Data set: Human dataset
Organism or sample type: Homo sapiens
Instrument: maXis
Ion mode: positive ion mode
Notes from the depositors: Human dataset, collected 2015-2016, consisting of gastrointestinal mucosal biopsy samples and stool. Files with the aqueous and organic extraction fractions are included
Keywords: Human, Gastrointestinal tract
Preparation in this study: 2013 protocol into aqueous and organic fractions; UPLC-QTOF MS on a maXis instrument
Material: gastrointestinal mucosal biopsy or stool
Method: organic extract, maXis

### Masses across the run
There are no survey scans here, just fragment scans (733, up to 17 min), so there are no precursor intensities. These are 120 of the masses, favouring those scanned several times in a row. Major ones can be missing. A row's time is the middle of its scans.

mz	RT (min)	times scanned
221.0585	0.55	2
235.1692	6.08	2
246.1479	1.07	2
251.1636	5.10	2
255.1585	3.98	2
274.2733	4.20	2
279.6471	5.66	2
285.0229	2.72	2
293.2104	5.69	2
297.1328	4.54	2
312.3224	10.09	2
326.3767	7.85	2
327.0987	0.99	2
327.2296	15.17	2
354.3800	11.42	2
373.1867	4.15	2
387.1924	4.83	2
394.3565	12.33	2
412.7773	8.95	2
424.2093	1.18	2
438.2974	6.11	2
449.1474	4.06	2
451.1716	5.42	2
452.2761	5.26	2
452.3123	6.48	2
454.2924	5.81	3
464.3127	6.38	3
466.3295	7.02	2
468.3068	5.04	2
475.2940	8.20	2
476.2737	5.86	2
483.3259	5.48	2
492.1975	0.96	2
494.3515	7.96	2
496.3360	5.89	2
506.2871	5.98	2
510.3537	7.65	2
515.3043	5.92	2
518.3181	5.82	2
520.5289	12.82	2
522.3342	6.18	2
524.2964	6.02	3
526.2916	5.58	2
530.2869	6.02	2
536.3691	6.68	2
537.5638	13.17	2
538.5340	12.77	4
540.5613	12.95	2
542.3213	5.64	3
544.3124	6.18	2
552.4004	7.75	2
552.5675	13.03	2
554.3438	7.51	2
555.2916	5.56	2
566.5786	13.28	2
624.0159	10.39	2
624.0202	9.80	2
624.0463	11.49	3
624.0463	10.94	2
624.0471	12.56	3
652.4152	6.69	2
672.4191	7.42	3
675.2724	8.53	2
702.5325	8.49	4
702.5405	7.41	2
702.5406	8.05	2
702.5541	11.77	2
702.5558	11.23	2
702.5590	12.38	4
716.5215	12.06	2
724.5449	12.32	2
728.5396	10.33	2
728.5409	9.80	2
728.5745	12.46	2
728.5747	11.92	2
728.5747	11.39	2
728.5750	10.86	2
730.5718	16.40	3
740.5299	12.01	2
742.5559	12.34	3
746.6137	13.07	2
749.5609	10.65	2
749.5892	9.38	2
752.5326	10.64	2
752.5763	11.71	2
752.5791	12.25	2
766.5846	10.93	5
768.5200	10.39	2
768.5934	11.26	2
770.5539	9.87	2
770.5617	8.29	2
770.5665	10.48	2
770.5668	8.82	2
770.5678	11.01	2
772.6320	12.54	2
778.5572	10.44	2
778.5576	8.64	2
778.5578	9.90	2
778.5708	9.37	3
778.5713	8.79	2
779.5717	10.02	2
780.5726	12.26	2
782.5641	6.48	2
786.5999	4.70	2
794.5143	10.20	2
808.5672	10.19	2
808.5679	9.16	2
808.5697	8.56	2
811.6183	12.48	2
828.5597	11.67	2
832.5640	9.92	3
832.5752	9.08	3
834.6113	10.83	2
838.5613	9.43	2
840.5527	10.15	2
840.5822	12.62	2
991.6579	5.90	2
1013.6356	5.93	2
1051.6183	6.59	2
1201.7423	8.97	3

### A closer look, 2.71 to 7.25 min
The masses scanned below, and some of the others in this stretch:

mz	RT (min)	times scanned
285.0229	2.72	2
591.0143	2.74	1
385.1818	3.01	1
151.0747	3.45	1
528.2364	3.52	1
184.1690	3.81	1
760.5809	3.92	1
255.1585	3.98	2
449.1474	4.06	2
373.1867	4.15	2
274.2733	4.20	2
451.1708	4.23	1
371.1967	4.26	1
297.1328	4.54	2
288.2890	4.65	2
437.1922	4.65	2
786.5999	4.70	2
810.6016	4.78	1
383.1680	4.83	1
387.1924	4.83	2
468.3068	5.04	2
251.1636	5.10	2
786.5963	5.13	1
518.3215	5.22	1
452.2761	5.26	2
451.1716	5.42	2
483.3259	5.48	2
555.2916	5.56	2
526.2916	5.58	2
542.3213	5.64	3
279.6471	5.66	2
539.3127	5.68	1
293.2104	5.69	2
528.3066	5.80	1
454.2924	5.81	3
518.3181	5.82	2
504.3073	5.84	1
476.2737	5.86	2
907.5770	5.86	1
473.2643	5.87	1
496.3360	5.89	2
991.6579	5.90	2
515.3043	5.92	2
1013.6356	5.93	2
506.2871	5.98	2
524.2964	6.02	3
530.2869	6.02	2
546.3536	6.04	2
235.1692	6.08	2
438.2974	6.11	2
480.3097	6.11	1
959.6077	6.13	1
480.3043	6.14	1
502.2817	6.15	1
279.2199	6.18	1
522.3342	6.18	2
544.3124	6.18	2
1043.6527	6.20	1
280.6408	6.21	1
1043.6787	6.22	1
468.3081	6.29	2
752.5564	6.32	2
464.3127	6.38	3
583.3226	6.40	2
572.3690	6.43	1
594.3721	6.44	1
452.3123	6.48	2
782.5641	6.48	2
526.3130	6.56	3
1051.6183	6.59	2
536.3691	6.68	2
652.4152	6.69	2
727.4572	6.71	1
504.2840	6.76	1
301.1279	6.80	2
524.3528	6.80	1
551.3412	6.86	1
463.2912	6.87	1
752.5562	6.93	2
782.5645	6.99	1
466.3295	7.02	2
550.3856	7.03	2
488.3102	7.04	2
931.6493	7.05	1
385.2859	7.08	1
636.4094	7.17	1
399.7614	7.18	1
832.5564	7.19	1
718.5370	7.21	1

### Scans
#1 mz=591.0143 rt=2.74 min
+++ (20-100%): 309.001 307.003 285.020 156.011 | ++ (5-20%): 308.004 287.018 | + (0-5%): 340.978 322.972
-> The ion is C20H18Cl2N8NaO4S2+. Confidence 0.97.

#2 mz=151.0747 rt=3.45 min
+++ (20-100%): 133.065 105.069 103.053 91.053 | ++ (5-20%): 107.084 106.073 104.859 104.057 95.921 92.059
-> Ion C9H11O2+, likely [M+H]+ of C9H10O2; structure open. Confidence 0.98.
Peaks: m/z 133.065 C9H9O+ (loss of H2O); m/z 105.069 C8H9+ (loss of CH2O2); m/z 103.053 C8H7+ (loss of CH4O2); m/z 91.053 C7H7+ (loss of C2H4O2)
Structure candidates for C9H10O2 [M+H]+, most likely first: 3,5-dimethylbenzoic acid, Cc1cc(C)cc(C(=O)O)c1: 0.12; 3,4-Dimethylbenzoic acid, Cc1ccc(C(=O)O)cc1C: 0.05; 2,4-dimethylbenzoic acid, Cc1ccc(C(=O)O)c(C)c1: 0.04; something else: 0.79

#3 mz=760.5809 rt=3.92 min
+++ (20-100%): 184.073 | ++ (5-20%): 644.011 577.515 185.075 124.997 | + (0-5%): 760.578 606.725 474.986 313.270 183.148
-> Level 3: PC 34:1 | C42H82NO8P | [M+H]+.
Peaks: m/z 760.578 precursor; m/z 577.515 C37H69O4+

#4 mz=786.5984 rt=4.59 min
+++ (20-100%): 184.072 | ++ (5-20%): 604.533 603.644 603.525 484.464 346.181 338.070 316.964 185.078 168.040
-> Lipid: PC 36:2 (C44H84NO8P, [M+H]+).
Peaks: m/z 603.644 C42H83O+

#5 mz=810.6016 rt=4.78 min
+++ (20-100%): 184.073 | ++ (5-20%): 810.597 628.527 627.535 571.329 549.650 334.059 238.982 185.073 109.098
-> phosphatidylcholine; PC 38:4; C46H84NO8P; [M+H]+.
Peaks: m/z 810.597 precursor; m/z 628.527 C40H70NO4+; m/z 627.535 C41H71O4+

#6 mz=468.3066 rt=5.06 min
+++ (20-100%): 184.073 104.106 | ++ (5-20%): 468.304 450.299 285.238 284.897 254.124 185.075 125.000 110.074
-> lysophosphatidylcholine; LPC 14:0; C22H46NO7P; [M+H]+. The spectrum gives chain length, not branching or attachment site.
Peaks: m/z 468.304 precursor; m/z 450.299 C22H45NO6P+ (loss of H2O); m/z 125.000 C2H6O4P+; m/z 104.106 C5H14NO+

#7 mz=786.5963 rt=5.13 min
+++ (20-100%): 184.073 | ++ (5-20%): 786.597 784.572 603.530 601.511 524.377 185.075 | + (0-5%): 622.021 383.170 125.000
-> The ion is C44H85NO8P+. Confidence 0.98. Likely class: Glycerophospholipids.
Peaks: m/z 786.597 precursor; m/z 125.000 C2H6O4P+

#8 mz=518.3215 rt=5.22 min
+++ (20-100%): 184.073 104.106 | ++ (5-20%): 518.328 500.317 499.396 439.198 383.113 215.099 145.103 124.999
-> Level 3: LPC 18:3 | C26H48NO7P | [M+H]+.
Peaks: m/z 518.328 precursor; m/z 124.999 C2H6O4P+; m/z 104.106 C5H14NO+

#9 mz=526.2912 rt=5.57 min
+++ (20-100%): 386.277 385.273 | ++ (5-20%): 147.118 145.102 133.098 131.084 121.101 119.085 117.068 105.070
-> lysophosphatidylethanolamine; LPE 22:6; C27H44NO7P; [M+H]+.
Peaks: m/z 385.273 C25H37O3+; m/z 131.084 C10H11+; m/z 121.101 C9H13+; m/z 119.085 C9H11+; m/z 117.068 C9H9+; m/z 105.070 C8H9+

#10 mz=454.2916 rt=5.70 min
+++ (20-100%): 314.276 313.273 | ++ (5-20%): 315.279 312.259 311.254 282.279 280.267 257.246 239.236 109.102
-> LPE 16:0, C21H44NO7P, [M+H]+; lysophosphatidylethanolamine by its class-specific fragments.
Peaks: m/z 313.273 C19H37O3+; m/z 282.279 C18H36NO+; m/z 257.246 C16H33O2+; m/z 239.236 C16H31O+; m/z 109.102 C8H13+

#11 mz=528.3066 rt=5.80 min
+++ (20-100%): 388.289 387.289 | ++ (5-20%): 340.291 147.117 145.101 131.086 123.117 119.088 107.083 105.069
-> lysophosphatidylethanolamine; LPE 22:5; C27H46NO7P; [M+H]+.
Peaks: m/z 387.289 C25H39O3+; m/z 147.117 C11H15+; m/z 145.101 C11H13+; m/z 131.086 C10H11+; m/z 123.117 C9H15+; m/z 105.069 C8H9+

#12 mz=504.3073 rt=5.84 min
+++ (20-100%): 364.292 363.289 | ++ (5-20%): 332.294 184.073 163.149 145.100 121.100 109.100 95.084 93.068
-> The ion is C25H47NO7P+. Confidence 1.00. Likely class: Glycerophospholipids.
Peaks: m/z 363.289 C23H39O3+; m/z 332.294 C22H38NO+; m/z 163.149 C12H19+; m/z 145.100 C11H13+; m/z 121.100 C9H13+; m/z 109.100 C8H13+; m/z 95.084 C7H11+

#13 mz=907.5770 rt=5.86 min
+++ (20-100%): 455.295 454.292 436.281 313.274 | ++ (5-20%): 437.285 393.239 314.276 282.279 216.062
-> Comes out with scan 10, and the two masses fit one molecule, C21H44NO7P, as [M+H]+ there and [2M+H]+ here. That would make the ion C42H89N2O14P2+.
Peaks: m/z 282.279 C18H36NO+; m/z 216.062 C5H15NO6P+

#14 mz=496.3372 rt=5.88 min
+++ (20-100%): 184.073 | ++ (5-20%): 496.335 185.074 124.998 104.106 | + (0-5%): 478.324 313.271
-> Lipid: LPC 16:0 (C24H50NO7P, [M+H]+). The spectrum gives chain length, not branching or attachment site.
Peaks: m/z 496.335 precursor; m/z 478.324 C24H49NO6P+ (loss of H2O); m/z 313.271 C19H37O3+; m/z 124.998 C2H6O4P+; m/z 104.106 C5H14NO+

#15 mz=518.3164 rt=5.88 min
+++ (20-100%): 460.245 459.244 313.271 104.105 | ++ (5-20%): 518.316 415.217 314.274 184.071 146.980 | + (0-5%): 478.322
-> Elutes with scan 14, and the two masses fit one molecule, C24H50NO7P, as [M+H]+ there and [M+Na]+ here. [M+Na]+ of LPC 16:0, C24H50NO7P. Confidence 0.96.
Peaks: m/z 518.316 precursor; m/z 459.244 C21H41NaO7P+ (loss of C3H9N); m/z 313.271 C19H37O3+; m/z 146.980 C2H5NaO4P+; m/z 104.105 C5H14NO+

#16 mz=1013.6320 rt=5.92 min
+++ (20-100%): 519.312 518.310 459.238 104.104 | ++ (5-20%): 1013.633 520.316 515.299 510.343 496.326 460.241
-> Level 3: C27H45NO7 | [2M+Na]+ | Ser-CA or isomer | CC(CCC(=O)NC(CO)C(=O)O)C1CCC2C3C(O)CC4CC(O)CCC4(C)C3CC(O)C12C Ambiguous: Ser-aMCA (CC(CCC(=O)NC(CO)C(=O)O)C1CCC2C3C(O)C(O)C4CC(O)CCC4(C)C3CCC12C) fits too.

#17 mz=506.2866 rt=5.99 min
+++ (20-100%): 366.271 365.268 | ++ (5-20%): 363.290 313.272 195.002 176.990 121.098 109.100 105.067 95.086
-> The ion is C24H45NO8P+. Confidence 0.98.
Peaks: m/z 365.268 C22H37O4+; m/z 363.290 C23H39O3+; m/z 313.272 C19H37O3+; m/z 109.100 C8H13+; m/z 95.086 C7H11+

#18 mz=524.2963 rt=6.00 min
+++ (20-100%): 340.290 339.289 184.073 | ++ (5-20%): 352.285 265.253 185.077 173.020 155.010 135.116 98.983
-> [M+H]+ of LPS 18:1, C24H46NO9P. Confidence 0.96.
Peaks: m/z 352.285 C21H38NO3+; m/z 339.289 C21H39O3+; m/z 265.253 C18H33O+; m/z 173.020 C3H10O6P+; m/z 155.010 C3H8O5P+; m/z 135.116 C10H15+; m/z 98.983 H4O4P+

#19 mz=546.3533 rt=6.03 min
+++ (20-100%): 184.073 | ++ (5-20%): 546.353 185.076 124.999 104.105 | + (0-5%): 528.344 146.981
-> Ion C28H53NO7P+, likely [M+H]+ of C28H52NO7P; structure open. Confidence 0.98.
Peaks: m/z 546.353 precursor; m/z 528.344 C28H51NO6P+ (loss of H2O); m/z 124.999 C2H6O4P+

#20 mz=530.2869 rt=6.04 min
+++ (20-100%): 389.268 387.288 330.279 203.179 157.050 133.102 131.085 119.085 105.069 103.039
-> Ion C26H45NO8P+, likely [M+H]+ of C26H44NO8P; structure open. Confidence 0.95. Likely class: Glycerophospholipids.
Peaks: m/z 389.268 C24H37O4+; m/z 387.288 C25H39O3+; m/z 330.279 C22H36NO+; m/z 203.179 C15H23+; m/z 157.050 C7H9O4+; m/z 133.102 C10H13+; m/z 131.085 C10H11+; m/z 119.085 C9H11+; m/z 105.069 C8H9+; m/z 103.039 C4H7O3+
Structure candidates for C26H44NO8P [M+H]+, most likely first: CCCCCC=CCC=CCC=CCC=CCCCC(=O)OCC(COP(=O)(O)OCCN)OC=O (in silico): 0.07; CCCCCC=CCC=CCC=CCC=CCCCC(=O)OC(COC=O)COP(=O)(O)OCCN (in silico): 0.06; something else: 0.87

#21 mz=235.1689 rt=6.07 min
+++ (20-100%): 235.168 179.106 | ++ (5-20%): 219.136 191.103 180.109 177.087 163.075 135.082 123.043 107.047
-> Ion C15H23O2+, likely [M+H]+ of C15H22O2; structure open. Confidence 0.93.
Peaks: m/z 235.168 precursor; m/z 219.136 C14H19O2+ (loss of CH4); m/z 179.106 C11H15O2+ (loss of C4H8); m/z 163.075 C10H11O2+ (loss of C5H12); m/z 123.043 C7H7O2+; m/z 107.047 C7H7O+

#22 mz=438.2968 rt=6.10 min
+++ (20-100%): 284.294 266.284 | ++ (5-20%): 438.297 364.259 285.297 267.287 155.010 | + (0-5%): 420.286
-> C21H44NO6P, [M+H]+: LPE O-16:1 or an isomer (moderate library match). The chain is known only by its carbons and double bonds.
Peaks: m/z 438.297 precursor; m/z 420.286 C21H43NO5P+ (loss of H2O); m/z 364.259 C18H39NO4P+ (loss of C3H6O2); m/z 284.294 C18H38NO+; m/z 266.284 C18H36N+; m/z 155.010 C3H8O5P+

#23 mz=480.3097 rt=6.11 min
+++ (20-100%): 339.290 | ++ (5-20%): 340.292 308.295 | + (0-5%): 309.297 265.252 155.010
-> LPE 18:1, C23H46NO7P, [M+H]+; lysophosphatidylethanolamine by its class-specific fragments.
Peaks: m/z 339.290 C21H39O3+; m/z 308.295 C20H38NO+; m/z 265.252 C18H33O+; m/z 155.010 C3H8O5P+

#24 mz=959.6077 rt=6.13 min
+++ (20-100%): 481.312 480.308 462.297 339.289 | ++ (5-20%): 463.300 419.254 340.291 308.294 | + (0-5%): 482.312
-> Elutes with scan 23, and together they fit one molecule, C23H46NO7P, as [M+H]+ there and [2M+H]+ here. That would make the ion C46H93N2O14P2+.
Peaks: m/z 308.294 C20H38NO+

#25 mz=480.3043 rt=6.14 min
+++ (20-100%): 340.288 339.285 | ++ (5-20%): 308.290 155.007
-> [M+H]+ of LPE 18:1, C23H46NO7P (rule-based lipid annotation).

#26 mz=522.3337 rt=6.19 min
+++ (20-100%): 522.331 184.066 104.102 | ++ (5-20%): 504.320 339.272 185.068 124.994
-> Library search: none. Formula candidates: C28H48N3O4S+, score 0.23.

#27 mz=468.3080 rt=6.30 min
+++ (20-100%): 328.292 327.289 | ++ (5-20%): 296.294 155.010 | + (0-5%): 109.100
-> lysophosphatidylethanolamine; LPE 17:0; C22H46NO7P; [M+H]+.
Peaks: m/z 327.289 C20H39O3+; m/z 296.294 C19H38NO+; m/z 155.010 C3H8O5P+; m/z 109.100 C8H13+

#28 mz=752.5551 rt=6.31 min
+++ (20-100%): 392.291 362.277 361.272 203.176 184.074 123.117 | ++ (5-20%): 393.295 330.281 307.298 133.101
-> The ion is C43H79NO7P+. Confidence 0.98.
Peaks: m/z 361.272 C23H37O3+; m/z 330.281 C22H36NO+; m/z 307.298 C21H39O+; m/z 133.101 C10H13+; m/z 123.117 C9H15+

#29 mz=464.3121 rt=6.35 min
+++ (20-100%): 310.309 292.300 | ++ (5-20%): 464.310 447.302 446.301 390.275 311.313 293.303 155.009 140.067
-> Ion C23H47NO6P+, likely [M+H]+ of C23H46NO6P; structure open. Confidence 0.94. Likely class: Glycerophospholipids.
Peaks: m/z 464.310 precursor; m/z 446.301 C23H45NO5P+ (loss of H2O); m/z 390.275 C20H41NO4P+ (loss of C3H6O2); m/z 310.309 C20H40NO+; m/z 292.300 C20H38N+; m/z 155.009 C3H8O5P+
Structure candidates for C23H46NO6P [M+H]+, most likely first: CCCCCC=CCC=CCCCCCCCCNCCOP(=O)(O)OCC(O)CO (in silico): 0.14; something else: 0.86

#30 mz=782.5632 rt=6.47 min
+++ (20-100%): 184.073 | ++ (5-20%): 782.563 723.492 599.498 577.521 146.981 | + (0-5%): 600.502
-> The ion is C42H82NNaO8P+. Confidence 0.97.
Peaks: m/z 782.563 precursor; m/z 723.492 C39H73NaO8P+ (loss of C3H9N); m/z 146.981 C2H5NaO4P+

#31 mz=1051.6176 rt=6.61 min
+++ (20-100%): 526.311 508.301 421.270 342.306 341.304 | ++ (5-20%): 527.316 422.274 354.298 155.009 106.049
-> The ion is C48H97N2O18P2+. Confidence 0.95.
Peaks: m/z 354.298 C21H40NO3+; m/z 341.304 C21H41O3+; m/z 106.049 C3H8NO3+

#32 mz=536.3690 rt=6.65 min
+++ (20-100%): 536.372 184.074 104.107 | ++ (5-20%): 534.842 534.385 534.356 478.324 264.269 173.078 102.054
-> Level 3: LPC 19:1 | C27H54NO7P | [M+H]+.
Peaks: m/z 536.372 precursor; m/z 478.324 C24H49NO6P+ (loss of C3H6O); m/z 264.269 C18H34N+; m/z 104.107 C5H14NO+; m/z 102.054 C4H8NO2+

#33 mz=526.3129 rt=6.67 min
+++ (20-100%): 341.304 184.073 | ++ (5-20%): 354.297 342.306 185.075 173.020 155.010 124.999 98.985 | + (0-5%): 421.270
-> [M+H]+ of LPS 18:0, C24H48NO9P. Confidence 0.93.
Peaks: m/z 421.270 C21H42O6P+; m/z 354.297 C21H40NO3+; m/z 341.304 C21H41O3+; m/z 173.020 C3H10O6P+; m/z 155.010 C3H8O5P+; m/z 124.999 C2H6O4P+; m/z 98.985 H4O4P+

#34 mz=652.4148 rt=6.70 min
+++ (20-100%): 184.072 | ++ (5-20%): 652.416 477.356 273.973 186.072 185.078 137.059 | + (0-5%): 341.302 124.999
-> Tentative composition C32H63NO10P+. Confidence 0.76.
Peaks: m/z 652.416 precursor; m/z 477.356 C29H49O5+; m/z 341.302 C21H41O3+; m/z 137.059 C8H9O2+; m/z 124.999 C2H6O4P+

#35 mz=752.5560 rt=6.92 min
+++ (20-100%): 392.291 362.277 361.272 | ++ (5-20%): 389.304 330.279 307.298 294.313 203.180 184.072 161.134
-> The ion is C43H79NO7P+. Confidence 1.00. Likely class: Glycerophospholipids.
Peaks: m/z 389.304 C25H41O3+; m/z 361.272 C23H37O3+; m/z 330.279 C22H36NO+; m/z 307.298 C21H39O+; m/z 294.313 C20H40N+; m/z 203.180 C15H23+

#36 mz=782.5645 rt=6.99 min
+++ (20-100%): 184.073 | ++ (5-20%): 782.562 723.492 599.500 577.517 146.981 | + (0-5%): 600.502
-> The ion is C42H82NNaO8P+. Confidence 0.97.
Peaks: m/z 782.562 precursor; m/z 723.492 C39H73NaO8P+ (loss of C3H9N); m/z 146.981 C2H5NaO4P+

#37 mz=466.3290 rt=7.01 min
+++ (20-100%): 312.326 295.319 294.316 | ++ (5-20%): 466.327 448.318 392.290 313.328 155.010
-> The ion is C23H49NO6P+. Confidence 1.00. Likely class: Glycerophospholipids.
Peaks: m/z 466.327 precursor; m/z 448.318 C23H47NO5P+ (loss of H2O); m/z 392.290 C20H43NO4P+ (loss of C3H6O2); m/z 312.326 C20H42NO+; m/z 294.316 C20H40N+; m/z 155.010 C3H8O5P+

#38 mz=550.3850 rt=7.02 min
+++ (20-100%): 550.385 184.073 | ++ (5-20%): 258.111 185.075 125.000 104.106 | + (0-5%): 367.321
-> Level 3: LPC 20:1 | C28H56NO7P | [M+H]+.
Peaks: m/z 550.385 precursor; m/z 367.321 C23H43O3+; m/z 125.000 C2H6O4P+; m/z 104.106 C5H14NO+

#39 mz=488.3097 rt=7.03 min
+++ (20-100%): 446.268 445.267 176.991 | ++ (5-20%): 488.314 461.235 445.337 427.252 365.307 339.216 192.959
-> Probably LPE O-18:1, C23H48NO6P, as [M+Na]+. Confidence 0.76.
Peaks: m/z 488.314 precursor; m/z 445.267 C21H43NaO6P+ (loss of C2H5N); m/z 176.991 C3H7NaO5P+

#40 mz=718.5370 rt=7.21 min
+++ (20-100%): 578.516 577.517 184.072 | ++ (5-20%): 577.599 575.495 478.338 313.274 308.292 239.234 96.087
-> The ion is C39H77NO8P+. Confidence 1.00.
Peaks: m/z 577.517 C37H69O4+; m/z 313.274 C19H37O3+; m/z 308.292 C20H38NO+

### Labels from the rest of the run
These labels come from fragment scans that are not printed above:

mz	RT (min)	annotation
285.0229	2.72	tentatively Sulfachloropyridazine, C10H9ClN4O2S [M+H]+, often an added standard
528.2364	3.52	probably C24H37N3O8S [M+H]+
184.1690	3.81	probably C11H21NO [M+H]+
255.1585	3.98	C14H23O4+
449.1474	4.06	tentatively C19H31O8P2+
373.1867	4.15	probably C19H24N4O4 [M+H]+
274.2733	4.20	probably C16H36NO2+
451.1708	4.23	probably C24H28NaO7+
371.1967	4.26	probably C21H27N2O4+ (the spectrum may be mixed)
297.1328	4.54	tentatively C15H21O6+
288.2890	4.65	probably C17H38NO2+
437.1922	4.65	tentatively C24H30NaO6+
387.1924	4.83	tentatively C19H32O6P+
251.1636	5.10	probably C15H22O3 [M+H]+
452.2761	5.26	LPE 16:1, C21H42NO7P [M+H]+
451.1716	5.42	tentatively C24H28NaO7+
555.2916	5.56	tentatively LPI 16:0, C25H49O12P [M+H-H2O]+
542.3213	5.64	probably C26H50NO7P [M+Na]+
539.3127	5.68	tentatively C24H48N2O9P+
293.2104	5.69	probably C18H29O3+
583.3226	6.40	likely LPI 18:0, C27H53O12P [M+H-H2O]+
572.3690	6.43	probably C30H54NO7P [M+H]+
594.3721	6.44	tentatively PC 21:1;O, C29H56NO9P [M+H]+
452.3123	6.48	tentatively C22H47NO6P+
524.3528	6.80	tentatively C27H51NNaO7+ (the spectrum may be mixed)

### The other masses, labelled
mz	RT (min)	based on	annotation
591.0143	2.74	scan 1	C20H18Cl2N8NaO4S2+
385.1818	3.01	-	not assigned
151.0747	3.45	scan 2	probably C9H10O2 [M+H]+
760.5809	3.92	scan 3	PC 34:1, C42H82NO8P [M+H]+
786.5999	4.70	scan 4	PC 36:2, C44H84NO8P [M+H]+
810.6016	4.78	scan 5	PC 38:4, C46H84NO8P [M+H]+
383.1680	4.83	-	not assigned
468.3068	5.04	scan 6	LPC 14:0, C22H46NO7P [M+H]+
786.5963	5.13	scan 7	C44H85NO8P+
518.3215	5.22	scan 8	LPC 18:3, C26H48NO7P [M+H]+
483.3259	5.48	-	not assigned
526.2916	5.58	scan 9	LPE 22:6, C27H44NO7P [M+H]+
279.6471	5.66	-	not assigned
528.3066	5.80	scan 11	LPE 22:5, C27H46NO7P [M+H]+
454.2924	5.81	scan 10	LPE 16:0, C21H44NO7P [M+H]+
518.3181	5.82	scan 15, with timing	probably [M+Na]+ of the molecule that gives 496.3360 (LPC 16:0)
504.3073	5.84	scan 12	C25H47NO7P+
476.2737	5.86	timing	probably [M+Na]+ of the molecule that gives 454.2924 (LPE 16:0)
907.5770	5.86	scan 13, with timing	probably [2M+H]+ of the molecule that gives 454.2924 (LPE 16:0)
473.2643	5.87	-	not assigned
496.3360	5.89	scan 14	LPC 16:0, C24H50NO7P [M+H]+
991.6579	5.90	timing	probably [2M+H]+ of the molecule that gives 496.3360 (LPC 16:0)
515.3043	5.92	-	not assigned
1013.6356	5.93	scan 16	tentatively Ser-CA or an isomer, C27H45NO7 [2M+Na]+
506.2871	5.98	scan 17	C24H45NO8P+
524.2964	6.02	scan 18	LPS 18:1, C24H46NO9P [M+H]+
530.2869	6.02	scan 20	probably C26H44NO8P [M+H]+
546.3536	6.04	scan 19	probably C28H52NO7P [M+H]+
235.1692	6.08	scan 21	probably C15H22O2 [M+H]+
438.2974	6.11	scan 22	tentatively LPE O-16:1 or an isomer, C21H44NO6P [M+H]+
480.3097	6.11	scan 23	LPE 18:1, C23H46NO7P [M+H]+
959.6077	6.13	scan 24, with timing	probably [2M+H]+ of the molecule that gives 480.3043 (LPE 18:1)
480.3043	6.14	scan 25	LPE 18:1, C23H46NO7P [M+H]+
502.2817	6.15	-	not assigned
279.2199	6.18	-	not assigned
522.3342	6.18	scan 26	not assigned
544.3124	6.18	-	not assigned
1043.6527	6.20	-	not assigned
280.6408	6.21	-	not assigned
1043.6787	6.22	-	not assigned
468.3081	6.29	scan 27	LPE 17:0, C22H46NO7P [M+H]+
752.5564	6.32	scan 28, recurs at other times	C43H79NO7P+ (perhaps background, or a peak's tail)
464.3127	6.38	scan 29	probably C23H46NO6P [M+H]+
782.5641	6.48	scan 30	C42H82NNaO8P+
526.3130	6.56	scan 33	LPS 18:0, C24H48NO9P [M+H]+
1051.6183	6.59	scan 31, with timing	probably [2M+H]+ of the molecule that gives 526.3130 (LPS 18:0)
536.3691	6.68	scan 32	LPC 19:1, C27H54NO7P [M+H]+
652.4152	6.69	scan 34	tentatively C32H63NO10P+
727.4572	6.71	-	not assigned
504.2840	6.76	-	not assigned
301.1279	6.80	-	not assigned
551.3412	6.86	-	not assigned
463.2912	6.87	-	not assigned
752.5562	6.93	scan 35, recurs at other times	C43H79NO7P+ (perhaps background, or a peak's tail)
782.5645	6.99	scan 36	C42H82NNaO8P+
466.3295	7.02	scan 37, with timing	probably [M+H]+ of the molecule that gives 488.3102 (likely LPE O-18:1)
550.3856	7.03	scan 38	LPC 20:1, C28H56NO7P [M+H]+
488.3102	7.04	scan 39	likely LPE O-18:1, C23H48NO6P [M+Na]+
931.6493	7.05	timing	probably [2M+H]+ of the molecule that gives 488.3102 (likely LPE O-18:1)
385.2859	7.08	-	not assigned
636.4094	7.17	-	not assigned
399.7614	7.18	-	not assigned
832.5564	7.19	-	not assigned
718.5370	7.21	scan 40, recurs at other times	C39H77NO8P+ (perhaps background, or a peak's tail)

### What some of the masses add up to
- At 5.81 min, 3 masses probably come from one molecule, LPE 16:0 (C21H44NO7P): 454.2924 [M+H]+, 476.2737 [M+Na]+ and 907.5770 [2M+H]+.
- At 5.89 min, 3 masses probably come from one molecule, LPC 16:0 (C24H50NO7P): 496.3360 [M+H]+, 518.3181 [M+Na]+ and 991.6579 [2M+H]+.
- At 6.14 min, 2 masses probably come from one molecule, LPE 18:1 (C23H46NO7P): 480.3043 [M+H]+ and 959.6077 [2M+H]+.
- At 6.56 min, 2 masses probably come from one molecule, LPS 18:0 (C24H48NO9P): 526.3130 [M+H]+ and 1051.6183 [2M+H]+.
- At 7.04 min, 3 masses probably come from one molecule, likely LPE O-18:1 (C23H48NO6P): 488.3102 [M+Na]+, 466.3295 [M+H]+ and 931.6493 [2M+H]+.